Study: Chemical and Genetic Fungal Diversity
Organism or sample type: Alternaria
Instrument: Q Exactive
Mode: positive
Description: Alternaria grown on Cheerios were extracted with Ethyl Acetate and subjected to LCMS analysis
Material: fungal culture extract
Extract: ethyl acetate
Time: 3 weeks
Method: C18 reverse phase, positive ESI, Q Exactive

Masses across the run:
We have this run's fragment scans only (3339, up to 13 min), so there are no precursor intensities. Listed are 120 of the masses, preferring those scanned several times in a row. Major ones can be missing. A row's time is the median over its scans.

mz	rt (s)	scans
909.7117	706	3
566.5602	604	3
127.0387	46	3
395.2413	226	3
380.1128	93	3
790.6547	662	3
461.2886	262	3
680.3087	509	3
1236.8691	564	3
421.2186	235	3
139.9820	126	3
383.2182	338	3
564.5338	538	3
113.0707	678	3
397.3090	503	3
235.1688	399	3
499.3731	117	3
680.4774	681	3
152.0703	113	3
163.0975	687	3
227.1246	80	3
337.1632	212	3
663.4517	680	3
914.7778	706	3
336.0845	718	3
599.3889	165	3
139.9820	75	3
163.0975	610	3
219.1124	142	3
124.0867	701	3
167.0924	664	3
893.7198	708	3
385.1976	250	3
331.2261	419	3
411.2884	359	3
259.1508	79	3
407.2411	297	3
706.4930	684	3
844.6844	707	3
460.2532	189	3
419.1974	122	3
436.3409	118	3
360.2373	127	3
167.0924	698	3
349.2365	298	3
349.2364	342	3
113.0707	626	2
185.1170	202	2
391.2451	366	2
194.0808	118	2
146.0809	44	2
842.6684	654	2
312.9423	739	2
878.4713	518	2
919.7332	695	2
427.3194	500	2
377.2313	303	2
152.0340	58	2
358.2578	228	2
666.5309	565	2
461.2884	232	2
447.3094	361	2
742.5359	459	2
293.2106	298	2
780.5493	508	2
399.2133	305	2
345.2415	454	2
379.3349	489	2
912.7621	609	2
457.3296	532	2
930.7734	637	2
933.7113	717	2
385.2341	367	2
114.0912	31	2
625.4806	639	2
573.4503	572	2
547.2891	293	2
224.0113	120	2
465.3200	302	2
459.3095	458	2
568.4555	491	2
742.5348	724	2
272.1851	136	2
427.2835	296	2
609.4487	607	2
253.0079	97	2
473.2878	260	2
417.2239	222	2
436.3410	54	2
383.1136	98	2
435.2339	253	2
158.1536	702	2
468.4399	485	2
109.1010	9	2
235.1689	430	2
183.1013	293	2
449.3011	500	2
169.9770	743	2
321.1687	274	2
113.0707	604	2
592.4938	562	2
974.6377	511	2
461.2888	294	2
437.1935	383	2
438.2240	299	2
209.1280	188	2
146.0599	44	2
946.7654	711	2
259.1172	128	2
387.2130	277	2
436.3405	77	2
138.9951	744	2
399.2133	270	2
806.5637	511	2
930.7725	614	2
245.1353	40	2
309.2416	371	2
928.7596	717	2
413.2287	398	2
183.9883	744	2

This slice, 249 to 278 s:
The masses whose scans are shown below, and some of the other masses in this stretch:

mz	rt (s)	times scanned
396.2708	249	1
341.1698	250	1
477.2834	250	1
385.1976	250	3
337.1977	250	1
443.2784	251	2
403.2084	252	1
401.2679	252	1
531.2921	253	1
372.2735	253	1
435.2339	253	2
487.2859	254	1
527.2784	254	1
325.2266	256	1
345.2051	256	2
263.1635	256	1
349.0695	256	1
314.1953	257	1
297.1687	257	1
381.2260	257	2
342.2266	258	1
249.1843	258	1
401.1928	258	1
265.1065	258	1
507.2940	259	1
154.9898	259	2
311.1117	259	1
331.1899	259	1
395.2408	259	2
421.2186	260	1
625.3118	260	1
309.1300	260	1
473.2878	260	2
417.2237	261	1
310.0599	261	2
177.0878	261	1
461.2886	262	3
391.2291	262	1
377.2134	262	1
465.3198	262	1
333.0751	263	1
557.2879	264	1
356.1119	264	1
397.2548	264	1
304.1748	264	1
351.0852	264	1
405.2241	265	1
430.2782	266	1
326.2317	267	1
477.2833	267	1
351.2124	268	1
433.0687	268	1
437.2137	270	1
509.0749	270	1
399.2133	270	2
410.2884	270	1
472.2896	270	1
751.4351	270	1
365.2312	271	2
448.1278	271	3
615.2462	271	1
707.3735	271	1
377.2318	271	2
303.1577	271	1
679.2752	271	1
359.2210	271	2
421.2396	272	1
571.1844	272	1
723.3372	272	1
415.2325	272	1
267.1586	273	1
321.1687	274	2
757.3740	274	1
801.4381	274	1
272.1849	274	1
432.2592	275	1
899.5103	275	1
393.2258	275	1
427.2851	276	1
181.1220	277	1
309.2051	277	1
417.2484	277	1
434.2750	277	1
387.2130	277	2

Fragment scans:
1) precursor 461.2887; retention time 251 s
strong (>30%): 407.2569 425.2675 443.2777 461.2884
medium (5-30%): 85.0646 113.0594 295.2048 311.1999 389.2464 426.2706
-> Composition C27H41O6+; not identified further. Likely class: Steroids and steroid derivatives.
Peak formulas, by exact mass: 461.2884: precursor; 443.2777: C27H39O5+; 425.2675: C27H37O4+; 407.2569: C27H35O3+; 389.2464: C27H33O2+; 311.1999: C21H27O2+; 295.2048: C21H27O+; 113.0594: C6H9O2+; 85.0646: C5H9O+

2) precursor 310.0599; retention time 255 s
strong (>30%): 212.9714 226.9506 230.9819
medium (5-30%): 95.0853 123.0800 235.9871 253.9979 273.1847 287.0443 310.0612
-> Likely inorganic or metal-containing ion.

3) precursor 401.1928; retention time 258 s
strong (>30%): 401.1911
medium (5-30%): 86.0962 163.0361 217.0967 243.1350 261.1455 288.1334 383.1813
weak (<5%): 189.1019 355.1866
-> Losses from the precursor: H2O to 383.1813, CH2O2 to 355.1866. Fragments with one fitting formula: 86.0962 C5H12N+.

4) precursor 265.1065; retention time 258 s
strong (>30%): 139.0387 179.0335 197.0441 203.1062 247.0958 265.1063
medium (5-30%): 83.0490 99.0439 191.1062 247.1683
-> Composition C14H17O5+; not identified further.
Peak formulas, by exact mass: 265.1063: precursor; 247.0958: C14H15O4+; 203.1062: C13H15O2+; 197.0441: C9H9O5+; 191.1062: C12H15O2+; 179.0335: C9H7O4+; 139.0387: C7H7O3+; 99.0439: C5H7O2+; 83.0490: C5H7O+

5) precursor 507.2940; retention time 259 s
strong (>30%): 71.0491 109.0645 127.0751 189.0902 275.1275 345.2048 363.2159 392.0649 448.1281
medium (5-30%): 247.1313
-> Ion formula probably C28H43O8+.
Peak formulas, by exact mass: 363.2159: C21H31O5+; 345.2048: C21H29O4+; 275.1275: C16H19O4+; 189.0902: C12H13O2+; 127.0751: C7H11O2+; 109.0645: C7H9O+; 71.0491: C4H7O+

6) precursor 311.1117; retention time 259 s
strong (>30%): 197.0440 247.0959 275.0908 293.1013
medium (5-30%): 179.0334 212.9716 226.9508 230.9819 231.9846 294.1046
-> C15H19O7+; most likely C15H18O7 as [M+H]+. No structure assigned.
Peak formulas, by exact mass: 293.1013: C15H17O6+; 275.0908: C15H15O5+; 247.0959: C14H15O4+; 197.0440: C9H9O5+; 179.0334: C9H7O4+

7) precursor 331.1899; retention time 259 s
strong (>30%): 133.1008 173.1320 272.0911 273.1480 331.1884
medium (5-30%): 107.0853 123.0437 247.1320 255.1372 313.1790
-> Composition C20H27O4+; not identified further.
Peak formulas, by exact mass: 331.1884: precursor; 313.1790: C20H25O3+; 273.1480: C17H21O3+; 255.1372: C17H19O2+; 247.1320: C15H19O3+; 173.1320: C13H17+; 133.1008: C10H13+; 123.0437: C7H7O2+; 107.0853: C8H11+

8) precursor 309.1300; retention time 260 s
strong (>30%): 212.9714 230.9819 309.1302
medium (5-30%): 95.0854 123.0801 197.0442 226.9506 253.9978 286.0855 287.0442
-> Fragments with one fitting formula: 123.0801 C8H11O+, 95.0854 C7H11+.

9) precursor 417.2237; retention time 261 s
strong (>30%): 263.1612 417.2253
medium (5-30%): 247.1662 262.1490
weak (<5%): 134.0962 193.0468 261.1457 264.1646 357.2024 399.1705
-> C22H34NaO6+; most likely C22H34O6 as [M+Na]+. No structure assigned.
Peak formulas, by exact mass: 417.2253: precursor; 357.2024: C20H30NaO4+; 263.1612: C14H24NaO3+; 261.1457: C14H22NaO3+; 247.1662: C14H24NaO2+; 193.0468: C8H10NaO4+

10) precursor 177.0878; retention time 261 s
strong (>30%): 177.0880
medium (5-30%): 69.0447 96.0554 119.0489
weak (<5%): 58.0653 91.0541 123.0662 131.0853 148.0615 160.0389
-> Ion formula probably C7H9N6+.
Peak formulas, by exact mass: 177.0880: precursor; 148.0615: C6H6N5+; 123.0662: C5H7N4+; 96.0554: C4H6N3+; 69.0447: C3H5N2+

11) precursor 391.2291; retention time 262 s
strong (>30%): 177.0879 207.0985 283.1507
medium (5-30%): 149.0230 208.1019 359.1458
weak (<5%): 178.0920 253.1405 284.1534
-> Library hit: Hexa(methoxymethyl)melamine; C15H30N6O6; [M+H]+; COCN(COC)c1nc(N(COC)COC)nc(N(COC)COC)n1. Belongs to Organic nitrogen compounds / Organonitrogen compounds.
Peak formulas, by exact mass: 207.0985: C8H11N6O+; 177.0879: C7H9N6+

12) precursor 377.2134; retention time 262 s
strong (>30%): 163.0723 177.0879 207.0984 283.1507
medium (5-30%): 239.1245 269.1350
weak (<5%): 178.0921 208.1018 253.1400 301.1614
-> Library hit: C(O)N(COC)c1nc(N(COC)COC)nc(N(COC)COC)n1; C14H28N6O6; [M+H]+.
Peak formulas, by exact mass: 301.1614: C11H21N6O4+; 283.1507: C11H19N6O3+; 207.0984: C8H11N6O+; 177.0879: C7H9N6+; 163.0723: C6H7N6+

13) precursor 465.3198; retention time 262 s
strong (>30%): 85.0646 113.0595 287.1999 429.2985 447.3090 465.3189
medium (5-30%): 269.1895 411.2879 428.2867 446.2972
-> Composition C27H45O6+; not identified further. A better scan would help confirm this.
Peak formulas, by exact mass: 465.3189: precursor; 447.3090: C27H43O5+; 429.2985: C27H41O4+; 411.2879: C27H39O3+; 287.1999: C19H27O2+; 113.0595: C6H9O2+; 85.0646: C5H9O+

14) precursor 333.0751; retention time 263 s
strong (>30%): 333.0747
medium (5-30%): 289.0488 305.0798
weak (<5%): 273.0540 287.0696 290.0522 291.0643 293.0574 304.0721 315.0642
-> Composition C20H13O5+; not identified further.
Peak formulas, by exact mass: 333.0747: precursor; 315.0642: C20H11O4+; 305.0798: C19H13O4+; 304.0721: C19H12O4+•; 291.0643: C18H11O4+; 287.0696: C19H11O3+
Ranked candidates for C20H12O5 [M+H]+: 0.22 O=C1CCC(O)=c2c1c(O)cc1c3ccc(O)c4c3-c(ccc4=O)c21; 0.20 1,4,9-trihydroxy-1,2-dihydroperylene-3,10-dione, O=c1ccc2c3c(c4ccc(O)c5c(=O)ccc2c45)C(O)CC(O)=c13; 0.07 Halenaquinone, CC12CCC(=O)c3coc(c31)C(=O)c1cc3c(cc12)C(=O)C=CC3=O; 0.51 none of these

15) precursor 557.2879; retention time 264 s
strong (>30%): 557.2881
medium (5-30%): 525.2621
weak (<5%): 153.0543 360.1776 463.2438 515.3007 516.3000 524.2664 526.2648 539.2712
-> Tentative formulas, best first: C27H45N2O8S+, score 0.30. Losses from the precursor: CH4O to 525.2621.

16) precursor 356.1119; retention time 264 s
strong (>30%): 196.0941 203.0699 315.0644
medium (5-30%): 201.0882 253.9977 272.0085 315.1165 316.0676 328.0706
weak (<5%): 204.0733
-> Composition C19H18NO6+; not identified further. A better scan would help confirm this. Some main peaks are unassigned, so the spectrum may be mixed.

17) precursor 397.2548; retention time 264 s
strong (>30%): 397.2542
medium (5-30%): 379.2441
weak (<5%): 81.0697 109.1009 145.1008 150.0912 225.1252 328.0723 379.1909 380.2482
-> Ion formula probably C20H38NaO6+.
Peak formulas, by exact mass: 397.2542: precursor; 379.2441: C20H36NaO5+; 145.1008: C11H13+; 109.1009: C8H13+; 81.0697: C6H9+

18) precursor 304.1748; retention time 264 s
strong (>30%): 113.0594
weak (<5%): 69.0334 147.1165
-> C14H26NO6+; most likely C14H22O6 as [M+NH4]+. No structure assigned. Likely class: Carboxylic acids and derivatives.
Peak formulas, by exact mass: 113.0594: C6H9O2+
Ranked candidates for C14H22O6 [M+NH4]+: 0.60 C=C(C)C(=O)OCCOCCOCCOC(=O)C(=C)C; 0.40 none of these

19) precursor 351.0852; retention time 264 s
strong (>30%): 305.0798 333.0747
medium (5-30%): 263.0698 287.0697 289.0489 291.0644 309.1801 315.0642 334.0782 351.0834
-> C20H15O6+; most likely C20H14O6 as [M+H]+. No structure assigned.
Peak formulas, by exact mass: 351.0834: precursor; 333.0747: C20H13O5+; 315.0642: C20H11O4+; 305.0798: C19H13O4+; 291.0644: C18H11O4+; 287.0697: C19H11O3+; 263.0698: C17H11O3+
Ranked candidates for C20H14O6 [M+H]+: 0.15 Stemphyltoxin II, O=C1CCC2(O)c3c(ccc(O)c31)-c1ccc(O)c3c1C2C1OC1C3=O; 0.11 Alteichin, O=C1CC(O)C2c3c(ccc(O)c31)-c1ccc(O)c3c1C2(O)C=CC3=O; 0.06 O=C1CCc2c3c4c(c(O)ccc4c4ccc(O)c1c24)C(=O)C(O)C3O; 0.68 none of these

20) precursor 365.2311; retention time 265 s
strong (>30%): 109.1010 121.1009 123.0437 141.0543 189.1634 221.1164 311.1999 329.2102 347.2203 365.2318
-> Composition C21H33O5+; not identified further.
Peak formulas, by exact mass: 365.2318: precursor; 347.2203: C21H31O4+; 329.2102: C21H29O3+; 311.1999: C21H27O2+; 221.1164: C13H17O3+; 189.1634: C14H21+; 141.0543: C7H9O3+; 123.0437: C7H7O2+; 109.1010: C8H13+

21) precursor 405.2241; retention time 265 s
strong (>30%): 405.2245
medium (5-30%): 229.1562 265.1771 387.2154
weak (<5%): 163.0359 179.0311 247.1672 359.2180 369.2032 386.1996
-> C21H34NaO6+; most likely C21H34O6 as [M+Na]+. No structure assigned.
Peak formulas, by exact mass: 405.2245: precursor; 359.2180: C20H32NaO4+; 265.1771: C14H26NaO3+; 247.1672: C14H24NaO2+; 229.1562: C14H22NaO+; 179.0311: C7H8NaO4+; 163.0359: C7H8NaO3+

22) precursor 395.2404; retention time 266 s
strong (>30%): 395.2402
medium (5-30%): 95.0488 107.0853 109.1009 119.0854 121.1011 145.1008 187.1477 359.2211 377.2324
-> Comes out with scan 9, and the two masses fit one molecule, C22H34O6, as [M+Na]+ there and [M+H]+ here. The ion is then C22H35O6+.
Peak formulas, by exact mass: 395.2402: precursor; 377.2324: C22H33O5+; 359.2211: C22H31O4+; 187.1477: C14H19+; 145.1008: C11H13+; 119.0854: C9H11+; 109.1009: C8H13+; 107.0853: C8H11+; 95.0488: C6H7O+
Ranked candidates for C22H34O6 [M+H]+: 0.14 Guignardone W, COC1CC(O)C2=C(CC3C(C(C)=CCC(O)C(C)(C)O)CCC3(C)O2)C1=O; 0.86 none of these

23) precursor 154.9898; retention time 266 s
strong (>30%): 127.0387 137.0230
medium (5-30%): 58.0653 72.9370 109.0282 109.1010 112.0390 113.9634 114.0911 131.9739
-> Reads as iron adduct ion (FeC4H7N2O+). A better scan would help confirm this.

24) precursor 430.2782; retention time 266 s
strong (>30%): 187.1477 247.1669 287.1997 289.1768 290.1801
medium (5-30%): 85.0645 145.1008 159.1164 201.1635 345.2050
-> Ion formula probably C22H40NO7+. A better scan would help confirm this.
Peak formulas, by exact mass: 345.2050: C21H29O4+; 287.1997: C19H27O2+; 201.1635: C15H21+; 187.1477: C14H19+; 159.1164: C12H15+; 145.1008: C11H13+; 85.0645: C5H9O+

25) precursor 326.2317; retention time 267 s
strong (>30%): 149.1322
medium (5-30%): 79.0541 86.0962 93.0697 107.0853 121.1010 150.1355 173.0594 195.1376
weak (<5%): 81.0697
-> Composition C18H32NO4+; not identified further.
Peak formulas, by exact mass: 195.1376: C12H19O2+; 173.0594: C11H9O2+; 149.1322: C11H17+; 107.0853: C8H11+; 93.0697: C7H9+; 86.0962: C5H12N+; 81.0697: C6H9+; 79.0541: C6H7+

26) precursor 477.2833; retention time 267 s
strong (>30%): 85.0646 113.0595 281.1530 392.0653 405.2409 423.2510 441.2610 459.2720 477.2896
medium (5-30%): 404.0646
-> Losses from the precursor: H2O to 459.2720, 3 H2O to 423.2510. Fragments with one fitting formula: 113.0595 C6H9O2+, 85.0646 C5H9O+.

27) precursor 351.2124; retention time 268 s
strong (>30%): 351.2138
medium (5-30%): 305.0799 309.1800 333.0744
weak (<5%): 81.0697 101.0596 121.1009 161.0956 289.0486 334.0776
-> Ion formula probably C18H32NaO5+. A better scan would help confirm this.

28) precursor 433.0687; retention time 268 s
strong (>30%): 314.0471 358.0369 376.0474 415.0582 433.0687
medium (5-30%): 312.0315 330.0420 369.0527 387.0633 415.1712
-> Reads as iron adduct ion (FeC18H21N2O7+).

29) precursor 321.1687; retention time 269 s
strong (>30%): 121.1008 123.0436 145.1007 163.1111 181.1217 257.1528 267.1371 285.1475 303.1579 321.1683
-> C18H25O5+; most likely C18H24O5 as [M+H]+. No structure assigned.
Peak formulas, by exact mass: 321.1683: precursor; 303.1579: C18H23O4+; 285.1475: C18H21O3+; 267.1371: C18H19O2+; 257.1528: C17H21O2+; 181.1217: C11H17O2+; 163.1111: C11H15O+; 145.1007: C11H13+; 123.0436: C7H7O2+
Ranked candidates for C18H24O5 [M+H]+: 0.04 CC12CCC3C(CCC4(O)C(O)C(=O)C=CC34O)C1CCC2=O; 0.03 Tricycloalternarene L, CC(CCC(=O)O)C1=CCC2(C)OC3=C(CC12)C(=O)CCC3O; 0.03 Tricycloalternarene a, CC(CCC(=O)O)C1=CCC2(C)OC3=C(CC12)C(=O)C(O)CC3; 0.90 none of these

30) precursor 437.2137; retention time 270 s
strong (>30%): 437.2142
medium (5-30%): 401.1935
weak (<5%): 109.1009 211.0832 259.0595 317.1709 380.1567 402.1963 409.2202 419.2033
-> Ion formula probably C21H34NaO8+.
Peak formulas, by exact mass: 437.2142: precursor; 419.2033: C21H32NaO7+; 409.2202: C20H34NaO7+; 317.1709: C17H26NaO4+; 109.1009: C8H13+

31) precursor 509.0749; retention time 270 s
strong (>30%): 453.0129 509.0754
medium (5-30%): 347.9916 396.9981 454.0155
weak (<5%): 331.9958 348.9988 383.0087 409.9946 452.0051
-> Tentative formulas, best first: C23H17N4O8S+, score 0.10. Losses from the precursor: C4H8 to 453.0129.

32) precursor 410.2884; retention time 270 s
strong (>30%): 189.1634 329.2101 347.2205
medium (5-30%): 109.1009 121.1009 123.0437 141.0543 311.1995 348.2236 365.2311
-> C23H40NO5+; most likely C23H36O5 as [M+NH4]+. No structure assigned. Likely class: Prenol lipids.
Peak formulas, by exact mass: 365.2311: C21H33O5+; 347.2205: C21H31O4+; 329.2101: C21H29O3+; 311.1995: C21H27O2+; 189.1634: C14H21+; 141.0543: C7H9O3+; 123.0437: C7H7O2+; 109.1009: C8H13+

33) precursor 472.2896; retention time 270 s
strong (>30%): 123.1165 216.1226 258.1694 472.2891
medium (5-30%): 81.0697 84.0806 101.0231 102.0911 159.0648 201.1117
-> Ion formula probably C24H42NO8+. A better scan would help confirm this.
Peak formulas, by exact mass: 472.2891: precursor; 258.1694: C13H24NO4+; 216.1226: C10H18NO4+; 201.1117: C10H17O4+; 159.0648: C7H11O4+; 123.1165: C9H15+; 102.0911: C5H12NO+; 101.0231: C4H5O3+; 84.0806: C5H10N+; 81.0697: C6H9+

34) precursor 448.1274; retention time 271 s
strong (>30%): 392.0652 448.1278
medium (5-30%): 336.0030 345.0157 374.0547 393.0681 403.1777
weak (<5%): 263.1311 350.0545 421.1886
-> Likely metal adduct ion.

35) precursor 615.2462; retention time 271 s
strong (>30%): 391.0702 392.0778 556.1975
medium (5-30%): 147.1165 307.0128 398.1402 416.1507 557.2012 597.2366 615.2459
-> Tentative formulas, best first: C38H35N2O6+, score 0.28. Losses from the precursor: H2O to 597.2366. Fragments with one fitting formula: 147.1165 C11H15+.

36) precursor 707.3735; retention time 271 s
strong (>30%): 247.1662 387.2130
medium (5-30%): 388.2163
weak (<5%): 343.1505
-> Tentative formulas, best first: C39H56NaO10+, score 0.15.

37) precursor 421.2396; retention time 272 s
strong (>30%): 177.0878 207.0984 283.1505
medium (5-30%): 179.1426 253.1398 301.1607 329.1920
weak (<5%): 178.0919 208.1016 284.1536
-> Likely COCOCN(COC)c1nc(N(COC)COC)nc(N(COC)COC)n1 (C16H32N6O7, [M+H]+). Likely class: Organonitrogen compounds.
Peak formulas, by exact mass: 329.1920: C13H25N6O4+; 301.1607: C11H21N6O4+; 253.1398: C9H21N2O6+; 207.0984: C8H11N6O+; 179.1426: C12H19O+; 177.0878: C7H9N6+
Ranked candidates for C16H32N6O7 [M+H]+: 0.75 COCOCN(COC)c1nc(N(COC)COC)nc(N(COC)COC)n1; 0.25 none of these

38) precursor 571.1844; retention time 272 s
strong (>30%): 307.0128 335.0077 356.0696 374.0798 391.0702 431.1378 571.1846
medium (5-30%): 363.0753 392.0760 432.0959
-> Formula only (level 4): C25H24F2N8O6, [M+H]+.
Peak formulas, by exact mass: 571.1846: precursor; 432.0959: C21H13FN6O4+•; 356.0696: C15H8F2N7O2+

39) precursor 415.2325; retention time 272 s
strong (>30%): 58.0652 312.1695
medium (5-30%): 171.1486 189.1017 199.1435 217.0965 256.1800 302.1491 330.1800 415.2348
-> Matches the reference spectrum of Tentoxin. Formula C22H30N4O4, ion [M+H]+, structure CC(C)CC1NC(=O)C(C)N(C)C(=O)CNC(=O)C(=Cc2ccccc2)N(C)C1=O. A positional isomer or stereoisomer could give the same spectrum. (Carboxylic acids and derivatives).
Peak formulas, by exact mass: 415.2348: precursor; 330.1800: C18H24N3O3+; 312.1695: C18H22N3O2+; 302.1491: C16H20N3O3+; 256.1800: C16H22N3+; 217.0965: C12H13N2O2+; 199.1435: C10H19N2O2+; 189.1017: C11H13N2O+; 171.1486: C9H19N2O+; 58.0652: C3H8N+

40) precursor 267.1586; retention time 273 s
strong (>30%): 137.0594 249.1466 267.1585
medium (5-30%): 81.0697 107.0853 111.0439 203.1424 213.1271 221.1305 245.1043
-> Composition C15H23O4+; not identified further.
Peak formulas, by exact mass: 267.1585: precursor; 213.1271: C15H17O+; 203.1424: C14H19O+; 137.0594: C8H9O2+; 111.0439: C6H7O2+; 107.0853: C8H11+; 81.0697: C6H9+

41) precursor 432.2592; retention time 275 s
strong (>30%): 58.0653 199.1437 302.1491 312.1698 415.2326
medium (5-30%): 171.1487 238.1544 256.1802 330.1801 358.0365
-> [M+NH4]+ of C22H30N4O4; a weak lead is Tentoxin, CC(C)CC1NC(=O)C(C)N(C)C(=O)CNC(=O)C(=Cc2ccccc2)N(C)C1=O or something close to it. Likely class: Carboxylic acids and derivatives.
Peak formulas, by exact mass: 415.2326: C22H31N4O4+; 330.1801: C18H24N3O3+; 312.1698: C18H22N3O2+; 302.1491: C16H20N3O3+; 256.1802: C16H22N3+; 238.1544: C12H20N3O2+; 199.1437: C10H19N2O2+; 171.1487: C9H19N2O+; 58.0653: C3H8N+

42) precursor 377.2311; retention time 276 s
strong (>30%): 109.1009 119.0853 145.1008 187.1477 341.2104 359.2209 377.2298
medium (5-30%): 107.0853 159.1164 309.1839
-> Composition C22H33O5+; not identified further. Likely class: Prenol lipids.
Peak formulas, by exact mass: 377.2298: precursor; 359.2209: C22H31O4+; 341.2104: C22H29O3+; 309.1839: C21H25O2+; 187.1477: C14H19+; 159.1164: C12H15+; 145.1008: C11H13+; 119.0853: C9H11+; 109.1009: C8H13+; 107.0853: C8H11+

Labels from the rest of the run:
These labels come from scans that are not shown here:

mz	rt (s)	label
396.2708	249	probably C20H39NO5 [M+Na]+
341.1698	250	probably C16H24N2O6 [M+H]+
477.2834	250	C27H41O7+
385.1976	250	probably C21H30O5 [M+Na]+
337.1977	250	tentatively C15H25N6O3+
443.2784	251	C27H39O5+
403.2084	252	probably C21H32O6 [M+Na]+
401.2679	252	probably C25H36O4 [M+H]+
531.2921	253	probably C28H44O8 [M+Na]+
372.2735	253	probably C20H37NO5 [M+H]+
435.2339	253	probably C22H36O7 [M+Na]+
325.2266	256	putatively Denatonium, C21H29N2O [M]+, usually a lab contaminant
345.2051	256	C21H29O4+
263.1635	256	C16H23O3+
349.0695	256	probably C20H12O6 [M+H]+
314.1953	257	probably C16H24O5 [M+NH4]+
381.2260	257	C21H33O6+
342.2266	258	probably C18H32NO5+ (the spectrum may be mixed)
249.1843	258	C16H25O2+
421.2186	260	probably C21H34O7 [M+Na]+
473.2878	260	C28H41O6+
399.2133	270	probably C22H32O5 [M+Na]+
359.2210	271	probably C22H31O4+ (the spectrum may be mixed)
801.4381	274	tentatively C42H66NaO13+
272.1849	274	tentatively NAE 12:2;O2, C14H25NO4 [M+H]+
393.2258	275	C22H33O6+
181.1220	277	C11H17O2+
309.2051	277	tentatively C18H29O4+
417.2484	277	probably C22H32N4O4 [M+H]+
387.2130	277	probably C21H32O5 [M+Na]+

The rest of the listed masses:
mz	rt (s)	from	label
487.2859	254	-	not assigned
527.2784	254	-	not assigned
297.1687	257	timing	probably [M+H]+ of the molecule that gives 314.1953 (C16H24O5)
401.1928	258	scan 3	not assigned
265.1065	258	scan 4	C14H17O5+
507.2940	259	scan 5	tentatively C28H43O8+
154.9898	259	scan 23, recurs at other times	probably an iron adduct ion (perhaps background, or a peak's tail)
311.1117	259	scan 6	probably C15H18O7 [M+H]+
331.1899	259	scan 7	C20H27O4+
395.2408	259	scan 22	probably C22H34O6 [M+H]+
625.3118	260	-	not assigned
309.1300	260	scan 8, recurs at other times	not assigned (perhaps background, or a peak's tail)
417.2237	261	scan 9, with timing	probably [M+Na]+ of the molecule that gives 395.2408 (C22H34O6)
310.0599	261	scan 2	probably an inorganic or metal-containing ion
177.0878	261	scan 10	tentatively C7H9N6+
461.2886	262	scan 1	C27H41O6+
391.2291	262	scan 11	putatively Hexa(methoxymethyl)melamine, C15H30N6O6 [M+H]+, usually a lab contaminant
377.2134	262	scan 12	putatively COCN(CO)c1nc(N(COC)COC)nc(N(COC)COC)n1, C14H28N6O6 [M+H]+, usually a lab contaminant
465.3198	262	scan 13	probably C27H45O6+
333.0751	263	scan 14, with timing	probably [M+H-H2O]+ of the molecule that gives 351.0852 (C20H14O6)
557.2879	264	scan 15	not assigned
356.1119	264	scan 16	probably C19H18NO6+ (the spectrum may be mixed)
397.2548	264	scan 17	tentatively C20H38NaO6+
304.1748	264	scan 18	probably C14H22O6 [M+NH4]+
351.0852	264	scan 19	probably C20H14O6 [M+H]+
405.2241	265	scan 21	probably C21H34O6 [M+Na]+
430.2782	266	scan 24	tentatively C22H40NO7+
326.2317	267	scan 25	C18H32NO4+
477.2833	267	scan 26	not assigned
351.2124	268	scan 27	tentatively C18H32NaO5+
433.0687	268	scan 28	probably an iron adduct ion
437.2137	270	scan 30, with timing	tentatively C21H34NaO8+, though it may just be [M+Na]+ of the molecule that gives 432.2592 (tentatively Tentoxin or an isomer)
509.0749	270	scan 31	not assigned
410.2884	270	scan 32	probably C23H36O5 [M+NH4]+
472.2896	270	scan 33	tentatively C24H42NO8+
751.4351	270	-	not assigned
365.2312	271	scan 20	C21H33O5+
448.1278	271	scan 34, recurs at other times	probably a metal adduct ion (perhaps background, or a peak's tail)
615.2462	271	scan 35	not assigned
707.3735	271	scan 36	not assigned
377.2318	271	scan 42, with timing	probably [M+H]+ of the molecule that gives 399.2133 (C22H32O5)
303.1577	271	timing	probably [M+H-H2O]+ of the molecule that gives 321.1687 (C18H24O5)
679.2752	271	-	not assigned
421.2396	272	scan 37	likely COCOCN(COC)c1nc(N(COC)COC)nc(N(COC)COC)n1, C16H32N6O7 [M+H]+, usually a lab contaminant
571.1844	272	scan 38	probably C25H24F2N8O6 [M+H]+
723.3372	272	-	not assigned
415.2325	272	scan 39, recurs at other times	putatively Tentoxin or an isomer, C22H30N4O4 [M+H]+ (perhaps background, or a peak's tail)
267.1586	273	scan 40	C15H23O4+
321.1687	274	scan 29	probably C18H24O5 [M+H]+
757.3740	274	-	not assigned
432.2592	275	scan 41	tentatively Tentoxin or an isomer, C22H30N4O4 [M+NH4]+
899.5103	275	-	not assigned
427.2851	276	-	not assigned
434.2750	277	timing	probably [M+NH4]+ of the molecule that gives 417.2484 (C22H32N4O4)

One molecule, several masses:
- At 257 s, 2 masses probably come from one molecule, C16H24O5: 314.1953 [M+NH4]+ and 297.1687 [M+H]+.
- At 259 s, 2 masses probably come from one molecule, C22H34O6: 395.2408 [M+H]+ and 417.2237 [M+Na]+.
- At 264 s, 2 masses probably come from one molecule, C20H14O6: 351.0852 [M+H]+ and 333.0751 [M+H-H2O]+.
- At 270 s, 2 masses probably come from one molecule, C22H32O5: 399.2133 [M+Na]+ and 377.2318 [M+H]+.
- At 274 s, 2 masses probably come from one molecule, C18H24O5: 321.1687 [M+H]+ and 303.1577 [M+H-H2O]+.
- At 277 s, 2 masses probably come from one molecule, C22H32N4O4: 417.2484 [M+H]+ and 434.2750 [M+NH4]+.